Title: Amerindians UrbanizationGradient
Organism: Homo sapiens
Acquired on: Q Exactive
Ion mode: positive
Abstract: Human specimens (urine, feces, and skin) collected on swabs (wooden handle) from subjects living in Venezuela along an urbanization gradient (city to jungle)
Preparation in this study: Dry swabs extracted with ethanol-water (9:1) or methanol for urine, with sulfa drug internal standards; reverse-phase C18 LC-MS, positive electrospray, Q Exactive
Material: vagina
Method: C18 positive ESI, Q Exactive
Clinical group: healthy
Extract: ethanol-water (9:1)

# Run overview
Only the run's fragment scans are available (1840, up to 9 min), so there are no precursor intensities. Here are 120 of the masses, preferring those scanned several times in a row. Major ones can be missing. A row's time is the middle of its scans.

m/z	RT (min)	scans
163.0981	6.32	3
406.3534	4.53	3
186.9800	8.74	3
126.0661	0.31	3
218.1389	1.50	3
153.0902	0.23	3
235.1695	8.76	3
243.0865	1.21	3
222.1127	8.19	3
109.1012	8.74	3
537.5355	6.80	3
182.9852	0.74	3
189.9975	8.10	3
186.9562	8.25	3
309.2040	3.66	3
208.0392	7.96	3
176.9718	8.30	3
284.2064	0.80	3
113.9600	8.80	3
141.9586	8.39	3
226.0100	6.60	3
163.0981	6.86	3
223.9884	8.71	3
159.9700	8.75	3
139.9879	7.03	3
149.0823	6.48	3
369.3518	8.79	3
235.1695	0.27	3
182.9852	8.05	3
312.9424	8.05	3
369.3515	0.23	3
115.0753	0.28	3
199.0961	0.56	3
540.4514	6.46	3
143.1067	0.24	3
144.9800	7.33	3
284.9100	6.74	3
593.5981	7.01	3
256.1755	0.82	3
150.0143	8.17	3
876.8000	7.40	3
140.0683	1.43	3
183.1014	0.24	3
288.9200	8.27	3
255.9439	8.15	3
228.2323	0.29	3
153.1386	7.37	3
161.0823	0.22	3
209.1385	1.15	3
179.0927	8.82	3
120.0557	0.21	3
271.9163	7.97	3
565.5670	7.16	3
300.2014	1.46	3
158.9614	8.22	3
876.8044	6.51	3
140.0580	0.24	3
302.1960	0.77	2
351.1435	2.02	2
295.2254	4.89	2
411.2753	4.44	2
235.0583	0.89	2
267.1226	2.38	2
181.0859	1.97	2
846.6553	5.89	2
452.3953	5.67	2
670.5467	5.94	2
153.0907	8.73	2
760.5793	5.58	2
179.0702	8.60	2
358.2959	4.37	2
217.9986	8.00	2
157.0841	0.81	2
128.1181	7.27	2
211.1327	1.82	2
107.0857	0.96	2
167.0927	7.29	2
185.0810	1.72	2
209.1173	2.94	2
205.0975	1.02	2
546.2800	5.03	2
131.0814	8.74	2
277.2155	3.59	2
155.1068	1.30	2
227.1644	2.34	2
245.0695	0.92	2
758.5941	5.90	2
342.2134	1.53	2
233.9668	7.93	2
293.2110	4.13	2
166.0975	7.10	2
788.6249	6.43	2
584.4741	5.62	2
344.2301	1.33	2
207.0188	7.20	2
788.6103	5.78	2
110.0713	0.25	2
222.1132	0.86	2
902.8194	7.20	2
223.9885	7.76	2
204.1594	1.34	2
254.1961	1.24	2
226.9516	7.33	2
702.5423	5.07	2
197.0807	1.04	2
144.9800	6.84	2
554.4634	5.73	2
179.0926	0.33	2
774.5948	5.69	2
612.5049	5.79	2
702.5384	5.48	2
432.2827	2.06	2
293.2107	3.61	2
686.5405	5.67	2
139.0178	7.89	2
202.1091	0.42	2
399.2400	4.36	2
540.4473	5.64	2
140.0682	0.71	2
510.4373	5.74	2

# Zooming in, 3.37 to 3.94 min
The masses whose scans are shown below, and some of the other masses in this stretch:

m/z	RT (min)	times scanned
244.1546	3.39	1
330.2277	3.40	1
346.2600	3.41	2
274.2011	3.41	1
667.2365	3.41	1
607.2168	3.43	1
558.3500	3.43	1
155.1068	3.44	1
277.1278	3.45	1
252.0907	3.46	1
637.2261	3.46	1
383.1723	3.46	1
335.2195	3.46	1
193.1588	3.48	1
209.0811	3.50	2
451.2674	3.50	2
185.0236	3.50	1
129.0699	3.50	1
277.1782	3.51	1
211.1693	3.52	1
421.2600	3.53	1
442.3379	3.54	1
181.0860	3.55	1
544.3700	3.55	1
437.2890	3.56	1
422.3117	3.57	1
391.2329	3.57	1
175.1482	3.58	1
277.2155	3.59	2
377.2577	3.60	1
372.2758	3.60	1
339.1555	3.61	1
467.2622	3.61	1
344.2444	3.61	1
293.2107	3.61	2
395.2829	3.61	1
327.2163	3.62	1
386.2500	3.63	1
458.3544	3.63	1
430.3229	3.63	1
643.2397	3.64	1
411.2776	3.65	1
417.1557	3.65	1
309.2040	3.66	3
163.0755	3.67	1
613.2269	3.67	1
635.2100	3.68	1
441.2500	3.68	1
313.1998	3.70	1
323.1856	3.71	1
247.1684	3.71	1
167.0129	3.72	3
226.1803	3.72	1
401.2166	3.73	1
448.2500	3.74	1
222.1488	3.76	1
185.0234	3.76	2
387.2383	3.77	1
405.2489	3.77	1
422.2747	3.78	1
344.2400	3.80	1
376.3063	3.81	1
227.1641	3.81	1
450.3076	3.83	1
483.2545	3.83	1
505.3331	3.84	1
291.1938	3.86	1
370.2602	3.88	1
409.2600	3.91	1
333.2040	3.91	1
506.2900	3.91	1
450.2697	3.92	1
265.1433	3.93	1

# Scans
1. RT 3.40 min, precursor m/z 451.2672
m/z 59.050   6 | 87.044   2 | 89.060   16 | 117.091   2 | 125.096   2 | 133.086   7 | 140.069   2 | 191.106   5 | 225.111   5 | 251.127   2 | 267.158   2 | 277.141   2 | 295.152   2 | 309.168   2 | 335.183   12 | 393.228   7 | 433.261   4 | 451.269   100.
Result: Tentative composition C25H39O7+. A better scan would help confirm this.
Peaks: 451.269 precursor | 433.261 C25H37O6+ loss of H2O | 393.228 C22H33O6+ loss of C3H6O | 267.158 C15H23O4+ | 251.127 C14H19O4+ | 225.111 C12H17O4+ | 125.096 C8H13O+ | 117.091 C6H13O2+ | 87.044 C4H7O2+ | 59.050 C3H7O+

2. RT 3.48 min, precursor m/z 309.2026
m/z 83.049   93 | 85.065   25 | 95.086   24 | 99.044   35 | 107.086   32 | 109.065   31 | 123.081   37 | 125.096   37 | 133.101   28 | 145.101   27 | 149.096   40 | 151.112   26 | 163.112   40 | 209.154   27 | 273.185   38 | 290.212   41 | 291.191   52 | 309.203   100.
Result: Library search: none. No confident formula. By mass alone: 107.086 C8H11+, 95.086 C7H11+, 85.065 C5H9O+, 83.049 C5H7O+.

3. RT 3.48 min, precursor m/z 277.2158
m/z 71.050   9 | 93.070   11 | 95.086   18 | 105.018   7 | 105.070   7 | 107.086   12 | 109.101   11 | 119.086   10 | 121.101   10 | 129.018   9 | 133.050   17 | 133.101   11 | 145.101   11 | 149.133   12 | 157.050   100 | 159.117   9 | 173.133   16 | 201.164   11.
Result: Likely formula C18H28O2 ([M+H]+, ion C18H29O2+).

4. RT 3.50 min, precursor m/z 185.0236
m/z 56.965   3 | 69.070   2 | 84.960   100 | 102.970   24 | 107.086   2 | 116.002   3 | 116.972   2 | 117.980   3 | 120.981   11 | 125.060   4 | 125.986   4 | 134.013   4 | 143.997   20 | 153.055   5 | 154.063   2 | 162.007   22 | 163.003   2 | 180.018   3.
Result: Probably not a sample metabolite as such: calcium adduct ion, CaC5H9N2O3+.

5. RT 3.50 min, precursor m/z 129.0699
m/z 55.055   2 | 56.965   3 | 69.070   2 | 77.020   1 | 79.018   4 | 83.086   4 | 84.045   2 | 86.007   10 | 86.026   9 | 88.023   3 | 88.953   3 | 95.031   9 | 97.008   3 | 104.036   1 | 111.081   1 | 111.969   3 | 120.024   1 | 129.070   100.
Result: Tentative composition C10H9+.

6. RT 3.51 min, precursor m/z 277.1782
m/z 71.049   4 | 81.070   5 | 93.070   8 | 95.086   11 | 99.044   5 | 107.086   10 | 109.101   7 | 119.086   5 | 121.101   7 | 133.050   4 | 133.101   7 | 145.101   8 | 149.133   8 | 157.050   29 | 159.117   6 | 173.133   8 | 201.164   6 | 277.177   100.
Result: Tentative composition C15H26NaO3+.
Peaks: 277.177 precursor | 201.164 C15H21+ | 173.133 C13H17+ | 159.117 C12H15+ | 149.133 C11H17+ | 145.101 C11H13+ | 133.101 C10H13+ | 121.101 C9H13+ | 119.086 C9H11+ | 109.101 C8H13+ | 107.086 C8H11+ | 99.044 C5H7O2+ | 95.086 C7H11+ | 93.070 C7H9+ | 81.070 C6H9+ | 71.049 C4H7O+

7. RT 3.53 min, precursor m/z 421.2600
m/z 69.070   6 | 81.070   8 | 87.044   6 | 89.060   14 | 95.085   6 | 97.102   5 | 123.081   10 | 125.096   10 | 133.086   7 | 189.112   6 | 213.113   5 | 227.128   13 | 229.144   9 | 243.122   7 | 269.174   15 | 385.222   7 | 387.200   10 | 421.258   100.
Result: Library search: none. Tentative formulas, best first: C24H37O6+ 0.25. By mass alone: 123.081 C8H11O+, 97.102 C7H13+, 95.085 C7H11+, 89.060 C4H9O2+, 87.044 C4H7O2+, 81.070 C6H9+, 69.070 C5H9+. Commonly read as 89.060 (polyethylene glycol unit), though other structures fit.

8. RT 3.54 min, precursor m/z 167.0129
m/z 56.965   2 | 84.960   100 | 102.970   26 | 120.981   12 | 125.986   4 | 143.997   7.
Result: Likely inorganic or metal-containing ion.

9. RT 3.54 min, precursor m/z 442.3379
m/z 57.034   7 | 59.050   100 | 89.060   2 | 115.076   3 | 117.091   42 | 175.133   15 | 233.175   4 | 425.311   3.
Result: [M+NH4]+ of C21H44O8, probably PPG (7), CC(O)COC(C)COC(C)COC(C)COC(C)COC(C)COC(C)CO. Likely class: Organooxygen compounds.
Peaks: 233.175 C12H25O4+ | 175.133 C9H19O3+ | 117.091 C6H13O2+ | 59.050 C3H7O+ | 57.034 C3H5O+
Ranked candidates for C21H44O8 [M+NH4]+: PPG (7), CC(O)COC(C)COC(C)COC(C)COC(C)COC(C)COC(C)CO: 0.86 | CC(O)COCC(C)OCC(C)OCC(C)OCC(C)OCC(C)OCC(C)O: 0.03 | other: 0.11

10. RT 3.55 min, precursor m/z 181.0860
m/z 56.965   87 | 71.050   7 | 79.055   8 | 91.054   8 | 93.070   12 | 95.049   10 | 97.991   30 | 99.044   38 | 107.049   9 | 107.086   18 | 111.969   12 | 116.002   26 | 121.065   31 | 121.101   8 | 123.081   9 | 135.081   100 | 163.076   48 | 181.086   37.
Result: Likely formula C10H12O3 ([M+H]+, ion C10H13O3+).
Peaks: 181.086 precursor | 163.076 C10H11O2+ loss of H2O | 135.081 C9H11O+ loss of CH2O2 | 123.081 C8H11O+ loss of C2H2O2 | 121.065 C8H9O+ loss of C2H4O2 | 107.086 C8H11+ loss of C2H2O3 | 107.049 C7H7O+ loss of C3H6O2 | 99.044 C5H7O2+ loss of C5H6O | 95.049 C6H7O+ loss of C4H6O2 | 93.070 C7H9+ loss of C3H4O3 | 91.054 C7H7+ loss of C3H6O3 | 79.055 C6H7+ | 71.050 C4H7O+

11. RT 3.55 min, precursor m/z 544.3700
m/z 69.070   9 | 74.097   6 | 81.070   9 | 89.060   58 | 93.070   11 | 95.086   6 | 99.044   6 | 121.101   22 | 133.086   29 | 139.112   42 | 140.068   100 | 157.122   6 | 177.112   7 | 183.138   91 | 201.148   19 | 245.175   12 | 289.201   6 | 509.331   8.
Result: Likely formula C25H50O11 ([M+NH4]+, ion C25H54NO11+).
Peaks: 509.331 C25H49O10+ loss of H2O + NH3 | 289.201 C15H29O5+ | 245.175 C13H25O4+ | 201.148 C11H21O3+ | 183.138 C11H19O2+ | 177.112 C8H17O4+ | 157.122 C9H17O2+ | 139.112 C9H15O+ | 133.086 C6H13O3+ | 121.101 C9H13+ | 99.044 C5H7O2+ | 95.086 C7H11+ | 93.070 C7H9+ | 89.060 C4H9O2+ | 81.070 C6H9+ | 69.070 C5H9+

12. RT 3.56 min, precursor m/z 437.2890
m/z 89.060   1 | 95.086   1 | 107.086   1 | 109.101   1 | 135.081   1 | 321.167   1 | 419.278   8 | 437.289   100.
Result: Tentative composition C23H42NaO6+.
Peaks: 437.289 precursor | 419.278 C23H40NaO5+ loss of H2O | 321.167 C16H26NaO5+ | 135.081 C9H11O+ | 109.101 C8H13+ | 107.086 C8H11+ | 95.086 C7H11+
Ranked candidates for C23H42O6 [M+Na]+: CCC1OC(=O)C(C)C(C)C(C)C(C)C(C)(O)CC(C)C(=O)C(C)C(O)C1(C)O: 0.09 | CC(C)CC1OC(=O)C(C)C(O)C(C)C(O)C(C)CC(C)C(=O)C(C)C(O)C1C: 0.05 | CCCCCC(O)C1CCC(C(O)CCC(O)CC(O)CC2=CC(C)OC2C)O1: 0.05 | other: 0.81

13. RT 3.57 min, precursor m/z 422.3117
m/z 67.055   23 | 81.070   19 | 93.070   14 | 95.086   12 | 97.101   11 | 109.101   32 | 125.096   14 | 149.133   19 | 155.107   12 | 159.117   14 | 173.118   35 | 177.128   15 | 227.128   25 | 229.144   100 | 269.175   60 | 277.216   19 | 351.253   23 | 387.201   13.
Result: Likely the lipid MG 18:1;O3 (C21H40O7, [M+NH4]+).
Peaks: 351.253 C21H35O4+ | 277.216 C18H29O2+ | 229.144 C12H21O4+ | 227.128 C12H19O4+ | 177.128 C12H17O+ | 173.118 C9H17O3+ | 159.117 C12H15+ | 155.107 C9H15O2+ | 149.133 C11H17+ | 125.096 C8H13O+ | 109.101 C8H13+ | 97.101 C7H13+ | 95.086 C7H11+ | 93.070 C7H9+ | 81.070 C6H9+ | 67.055 C5H7+

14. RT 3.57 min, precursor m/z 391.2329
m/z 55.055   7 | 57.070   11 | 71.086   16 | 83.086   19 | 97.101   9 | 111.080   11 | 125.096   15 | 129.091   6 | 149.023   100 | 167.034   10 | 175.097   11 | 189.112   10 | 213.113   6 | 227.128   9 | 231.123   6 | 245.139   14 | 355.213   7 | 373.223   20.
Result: Tentative composition C19H35O8+.
Peaks: 373.223 C19H33O7+ loss of H2O | 355.213 C19H31O6+ loss of 2 H2O | 245.139 C12H21O5+ | 231.123 C11H19O5+ | 227.128 C12H19O4+ | 213.113 C11H17O4+ | 189.112 C9H17O4+ | 175.097 C8H15O4+ | 167.034 C8H7O4+ | 149.023 C8H5O3+ | 129.091 C7H13O2+ | 125.096 C8H13O+ | 111.080 C7H11O+ | 97.101 C7H13+ | 83.086 C6H11+ | 71.086 C5H11+ | 57.070 C4H9+ | 55.055 C4H7+

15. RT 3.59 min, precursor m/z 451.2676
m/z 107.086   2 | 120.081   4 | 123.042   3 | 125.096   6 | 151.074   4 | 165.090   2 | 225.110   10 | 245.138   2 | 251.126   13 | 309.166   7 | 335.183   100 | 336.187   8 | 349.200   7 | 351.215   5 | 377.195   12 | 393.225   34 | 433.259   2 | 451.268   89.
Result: Tentative composition C25H39O7+. A better scan would help confirm this.

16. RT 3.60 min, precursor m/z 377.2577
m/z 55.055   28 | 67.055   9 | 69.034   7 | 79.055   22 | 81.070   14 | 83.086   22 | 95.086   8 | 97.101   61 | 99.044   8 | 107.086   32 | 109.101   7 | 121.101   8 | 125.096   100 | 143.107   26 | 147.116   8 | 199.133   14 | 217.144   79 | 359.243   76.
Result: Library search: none. No confident formula. By mass alone: 147.116 C11H15+, 121.101 C9H13+, 109.101 C8H13+, 107.086 C8H11+, 99.044 C5H7O2+, 97.101 C7H13+, 95.086 C7H11+, 83.086 C6H11+, 81.070 C6H9+, 79.055 C6H7+, 69.034 C4H5O+, 67.055 C5H7+, 55.055 C4H7+.

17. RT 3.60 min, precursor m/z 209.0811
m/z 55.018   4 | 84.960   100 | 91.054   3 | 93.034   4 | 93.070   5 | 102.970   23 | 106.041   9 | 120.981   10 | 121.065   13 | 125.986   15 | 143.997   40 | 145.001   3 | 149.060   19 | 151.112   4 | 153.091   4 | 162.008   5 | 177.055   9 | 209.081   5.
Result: Composition C11H13O4+; not identified further. A better scan would help confirm this. Some main peaks are unassigned, so the spectrum may be mixed.

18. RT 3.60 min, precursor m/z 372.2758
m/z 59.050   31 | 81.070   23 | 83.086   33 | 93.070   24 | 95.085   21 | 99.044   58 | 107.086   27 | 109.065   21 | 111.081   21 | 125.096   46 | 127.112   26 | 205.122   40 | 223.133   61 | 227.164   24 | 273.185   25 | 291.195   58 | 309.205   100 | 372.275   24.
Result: Tentative composition C20H38NO5+. A better scan would help confirm this.
Peaks: 372.275 precursor | 309.205 C18H29O4+ | 291.195 C18H27O3+ | 273.185 C18H25O2+ | 227.164 C13H23O3+ | 127.112 C8H15O+ | 125.096 C8H13O+ | 111.081 C7H11O+ | 109.065 C7H9O+ | 107.086 C8H11+ | 99.044 C5H7O2+ | 95.085 C7H11+ | 93.070 C7H9+ | 83.086 C6H11+ | 81.070 C6H9+ | 59.050 C3H7O+

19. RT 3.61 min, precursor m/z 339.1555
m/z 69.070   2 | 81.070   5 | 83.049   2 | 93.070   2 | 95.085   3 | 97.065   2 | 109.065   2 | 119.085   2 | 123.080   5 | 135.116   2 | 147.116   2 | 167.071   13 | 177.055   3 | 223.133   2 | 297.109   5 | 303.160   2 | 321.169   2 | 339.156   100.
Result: Tentative composition C19H24NaO4+. This ion alone may not settle the call.
Peaks: 339.156 precursor | 303.160 C18H23O4+ loss of CHNa | 297.109 C16H18NaO4+ loss of C3H6 | 223.133 C13H19O3+ | 177.055 C10H9O3+ | 167.071 C9H11O3+ | 147.116 C11H15+ | 135.116 C10H15+ | 123.080 C8H11O+ | 119.085 C9H11+ | 109.065 C7H9O+ | 97.065 C6H9O+ | 95.085 C7H11+ | 93.070 C7H9+ | 83.049 C5H7O+ | 81.070 C6H9+ | 69.070 C5H9+

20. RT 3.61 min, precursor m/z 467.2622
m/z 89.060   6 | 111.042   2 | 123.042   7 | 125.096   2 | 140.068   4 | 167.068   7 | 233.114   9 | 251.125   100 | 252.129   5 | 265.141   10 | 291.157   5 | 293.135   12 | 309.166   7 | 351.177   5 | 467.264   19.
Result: Tentative composition C23H40NaO8+.
Peaks: 467.264 precursor | 351.177 C17H28NaO6+ | 293.135 C14H22NaO5+ | 291.157 C15H24NaO4+ | 265.141 C13H22NaO4+ | 251.125 C12H20NaO4+ | 233.114 C12H18NaO3+ | 167.068 C7H12NaO3+ | 123.042 C5H8NaO2+ | 89.060 C4H9O2+

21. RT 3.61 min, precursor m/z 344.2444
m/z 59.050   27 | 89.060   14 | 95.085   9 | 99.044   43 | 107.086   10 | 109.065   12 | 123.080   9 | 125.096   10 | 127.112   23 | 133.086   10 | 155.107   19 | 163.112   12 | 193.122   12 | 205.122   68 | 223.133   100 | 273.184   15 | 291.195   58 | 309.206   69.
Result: Likely formula C18H30O5 ([M+NH4]+, ion C18H34NO5+).
Peaks: 309.206 C18H29O4+ loss of H2O + NH3 | 291.195 C18H27O3+ loss of 2 H2O + NH3 | 273.184 C18H25O2+ | 163.112 C11H15O+ | 155.107 C9H15O2+ | 127.112 C8H15O+ | 125.096 C8H13O+ | 123.080 C8H11O+ | 109.065 C7H9O+ | 107.086 C8H11+ | 99.044 C5H7O2+ | 95.085 C7H11+ | 59.050 C3H7O+

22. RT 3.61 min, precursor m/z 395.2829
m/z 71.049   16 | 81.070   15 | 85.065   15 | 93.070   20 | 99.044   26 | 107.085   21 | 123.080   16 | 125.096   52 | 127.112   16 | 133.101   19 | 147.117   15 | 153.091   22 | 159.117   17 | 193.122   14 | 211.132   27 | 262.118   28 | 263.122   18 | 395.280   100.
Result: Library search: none. No confident formula. By mass alone: 159.117 C12H15+, 147.117 C11H15+, 133.101 C10H13+, 127.112 C8H15O+, 107.085 C8H11+, 99.044 C5H7O2+, 93.070 C7H9+, 81.070 C6H9+, 71.049 C4H7O+.

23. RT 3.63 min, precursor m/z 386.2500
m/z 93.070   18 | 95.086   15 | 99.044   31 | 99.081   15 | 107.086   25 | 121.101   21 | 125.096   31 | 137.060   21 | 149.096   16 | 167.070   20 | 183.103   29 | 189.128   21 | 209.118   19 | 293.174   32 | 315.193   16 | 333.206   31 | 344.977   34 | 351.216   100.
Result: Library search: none. No confident formula. By mass alone: 149.096 C10H13O+, 121.101 C9H13+, 107.086 C8H11+, 95.086 C7H11+, 93.070 C7H9+.

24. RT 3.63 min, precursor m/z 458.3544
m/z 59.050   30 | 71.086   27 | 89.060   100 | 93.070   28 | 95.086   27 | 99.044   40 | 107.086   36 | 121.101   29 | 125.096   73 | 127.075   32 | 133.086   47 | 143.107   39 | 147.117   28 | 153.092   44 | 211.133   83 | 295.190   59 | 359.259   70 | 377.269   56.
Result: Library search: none. No confident formula. By mass alone: 147.117 C11H15+, 143.107 C8H15O2+, 125.096 C8H13O+, 121.101 C9H13+, 107.086 C8H11+, 99.044 C5H7O2+, 95.086 C7H11+, 93.070 C7H9+, 89.060 C4H9O2+, 71.086 C5H11+, 59.050 C3H7O+. Commonly read as 89.060 (polyethylene glycol unit), though other structures fit.

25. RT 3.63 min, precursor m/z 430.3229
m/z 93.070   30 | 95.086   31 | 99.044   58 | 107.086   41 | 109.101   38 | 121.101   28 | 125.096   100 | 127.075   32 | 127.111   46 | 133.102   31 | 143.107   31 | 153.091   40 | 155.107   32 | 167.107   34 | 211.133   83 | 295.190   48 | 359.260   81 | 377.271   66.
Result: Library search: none. No confident formula. By mass alone: 155.107 C9H15O2+, 133.102 C10H13+, 121.101 C9H13+, 109.101 C8H13+, 107.086 C8H11+, 95.086 C7H11+, 93.070 C7H9+.

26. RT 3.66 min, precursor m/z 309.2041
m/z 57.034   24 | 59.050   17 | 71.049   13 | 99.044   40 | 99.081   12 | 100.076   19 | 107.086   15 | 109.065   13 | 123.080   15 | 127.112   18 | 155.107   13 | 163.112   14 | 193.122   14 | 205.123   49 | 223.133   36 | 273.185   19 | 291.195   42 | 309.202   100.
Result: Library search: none. No confident formula. Neutral losses: H2O to 291.195. By mass alone: 109.065 C7H9O+, 107.086 C8H11+, 99.081 C6H11O+, 71.049 C4H7O+, 59.050 C3H7O+, 57.034 C3H5O+.

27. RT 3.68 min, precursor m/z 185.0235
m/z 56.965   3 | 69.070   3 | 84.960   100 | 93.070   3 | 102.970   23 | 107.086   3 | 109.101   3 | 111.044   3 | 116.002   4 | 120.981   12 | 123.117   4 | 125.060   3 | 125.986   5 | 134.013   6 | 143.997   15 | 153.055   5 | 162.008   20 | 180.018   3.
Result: Probably not a sample metabolite as such: calcium adduct ion, CaC5H9N2O3+.

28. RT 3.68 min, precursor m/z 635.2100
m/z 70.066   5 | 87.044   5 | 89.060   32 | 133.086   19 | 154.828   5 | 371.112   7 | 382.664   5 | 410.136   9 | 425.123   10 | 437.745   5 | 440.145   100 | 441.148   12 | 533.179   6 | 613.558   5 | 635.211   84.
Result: Likely formula C32H36O12 ([M+Na]+, ion C32H36NaO12+). Likely class: Furanoid lignans.
Peaks: 635.211 precursor | 133.086 C6H13O3+ | 89.060 C4H9O2+ | 87.044 C4H7O2+
Ranked candidates for C32H36O12 [M+Na]+: COc1cc(C(=O)C(CO)Oc2c(OC)cc(C3OCC4C(c5cc(OC)c(O)c(OC)c5)OCC34)cc2OC)ccc1O (in silico): 0.15 | other: 0.85

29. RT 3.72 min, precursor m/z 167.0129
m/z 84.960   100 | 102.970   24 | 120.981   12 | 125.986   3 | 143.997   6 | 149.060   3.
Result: Likely inorganic or metal-containing ion.

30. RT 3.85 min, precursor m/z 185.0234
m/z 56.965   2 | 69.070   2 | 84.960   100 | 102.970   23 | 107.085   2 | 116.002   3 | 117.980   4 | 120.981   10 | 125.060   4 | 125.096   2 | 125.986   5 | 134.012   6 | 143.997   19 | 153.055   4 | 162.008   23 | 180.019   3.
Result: Probably not a sample metabolite as such: calcium adduct ion, CaC5H9N2O3+.

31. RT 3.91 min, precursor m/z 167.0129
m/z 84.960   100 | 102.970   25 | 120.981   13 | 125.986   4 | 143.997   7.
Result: Likely inorganic or metal-containing ion.

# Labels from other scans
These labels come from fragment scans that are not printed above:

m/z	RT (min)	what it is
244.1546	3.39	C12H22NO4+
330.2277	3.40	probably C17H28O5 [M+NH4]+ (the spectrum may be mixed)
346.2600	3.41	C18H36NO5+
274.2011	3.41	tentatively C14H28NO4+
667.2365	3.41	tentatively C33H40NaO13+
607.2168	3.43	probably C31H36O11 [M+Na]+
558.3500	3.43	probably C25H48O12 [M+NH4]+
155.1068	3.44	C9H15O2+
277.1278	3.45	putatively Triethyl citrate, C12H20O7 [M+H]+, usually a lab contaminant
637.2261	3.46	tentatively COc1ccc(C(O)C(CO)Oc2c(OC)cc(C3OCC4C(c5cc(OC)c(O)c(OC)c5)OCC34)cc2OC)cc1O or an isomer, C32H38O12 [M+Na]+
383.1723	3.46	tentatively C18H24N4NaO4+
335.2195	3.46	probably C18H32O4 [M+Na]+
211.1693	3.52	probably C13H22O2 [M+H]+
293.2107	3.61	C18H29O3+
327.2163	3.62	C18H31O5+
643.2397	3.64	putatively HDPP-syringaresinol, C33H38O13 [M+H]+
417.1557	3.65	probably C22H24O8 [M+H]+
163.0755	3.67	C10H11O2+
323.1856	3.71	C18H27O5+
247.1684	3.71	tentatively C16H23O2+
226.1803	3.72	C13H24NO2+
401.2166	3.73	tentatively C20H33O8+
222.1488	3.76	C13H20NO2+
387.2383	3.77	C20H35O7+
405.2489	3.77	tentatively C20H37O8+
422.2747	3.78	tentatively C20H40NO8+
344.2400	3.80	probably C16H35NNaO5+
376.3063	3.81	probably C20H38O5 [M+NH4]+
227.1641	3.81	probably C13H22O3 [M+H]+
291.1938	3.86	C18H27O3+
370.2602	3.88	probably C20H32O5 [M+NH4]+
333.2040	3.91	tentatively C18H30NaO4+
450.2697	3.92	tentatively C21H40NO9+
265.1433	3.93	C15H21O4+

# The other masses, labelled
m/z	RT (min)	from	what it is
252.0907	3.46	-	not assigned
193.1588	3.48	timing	probably [M+H-H2O]+ of the molecule that gives 211.1693 (C13H22O2)
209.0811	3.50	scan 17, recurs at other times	probably C11H13O4+ (the spectrum may be mixed) (perhaps background, or a peak's tail)
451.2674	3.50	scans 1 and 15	tentatively C25H39O7+
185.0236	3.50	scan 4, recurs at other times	probably a calcium adduct ion (perhaps background, or a peak's tail)
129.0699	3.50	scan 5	tentatively C10H9+
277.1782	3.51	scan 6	tentatively C15H26NaO3+
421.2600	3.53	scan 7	not assigned
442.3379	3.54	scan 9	likely PPG (7), C21H44O8 [M+NH4]+, usually a lab contaminant
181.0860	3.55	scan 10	probably C10H12O3 [M+H]+
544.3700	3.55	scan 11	probably C25H50O11 [M+NH4]+
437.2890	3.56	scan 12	tentatively C23H42NaO6+
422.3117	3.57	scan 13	likely MG 18:1;O3, C21H40O7 [M+NH4]+
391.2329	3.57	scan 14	tentatively C19H35O8+
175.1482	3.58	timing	probably [M+H-2H2O]+ of the molecule that gives 211.1693 (C13H22O2)
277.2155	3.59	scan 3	probably C18H28O2 [M+H]+
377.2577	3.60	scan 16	not assigned
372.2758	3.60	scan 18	tentatively C20H38NO5+
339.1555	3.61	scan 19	tentatively C19H24NaO4+
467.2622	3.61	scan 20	tentatively C23H40NaO8+
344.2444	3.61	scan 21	probably C18H30O5 [M+NH4]+
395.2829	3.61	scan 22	not assigned
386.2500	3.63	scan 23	not assigned
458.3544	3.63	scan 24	not assigned
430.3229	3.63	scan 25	not assigned
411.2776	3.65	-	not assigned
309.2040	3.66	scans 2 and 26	not assigned
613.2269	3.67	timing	probably [M+H]+ of the molecule that gives 635.2100 (C32H36O12)
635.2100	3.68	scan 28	probably C32H36O12 [M+Na]+
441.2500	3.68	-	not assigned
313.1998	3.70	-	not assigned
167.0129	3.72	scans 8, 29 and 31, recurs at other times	probably an inorganic or metal-containing ion (perhaps background, or a peak's tail)
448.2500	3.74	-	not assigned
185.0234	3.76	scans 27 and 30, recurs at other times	probably a calcium adduct ion (perhaps background, or a peak's tail)
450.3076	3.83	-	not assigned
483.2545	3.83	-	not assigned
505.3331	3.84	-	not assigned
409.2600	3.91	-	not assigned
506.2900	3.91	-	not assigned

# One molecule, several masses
- At 3.52 min, 3 masses probably come from one molecule, C13H22O2: 211.1693 [M+H]+, 193.1588 [M+H-H2O]+ and 175.1482 [M+H-2H2O]+.
- At 3.68 min, 2 masses probably come from one molecule, C32H36O12: 635.2100 [M+Na]+ and 613.2269 [M+H]+.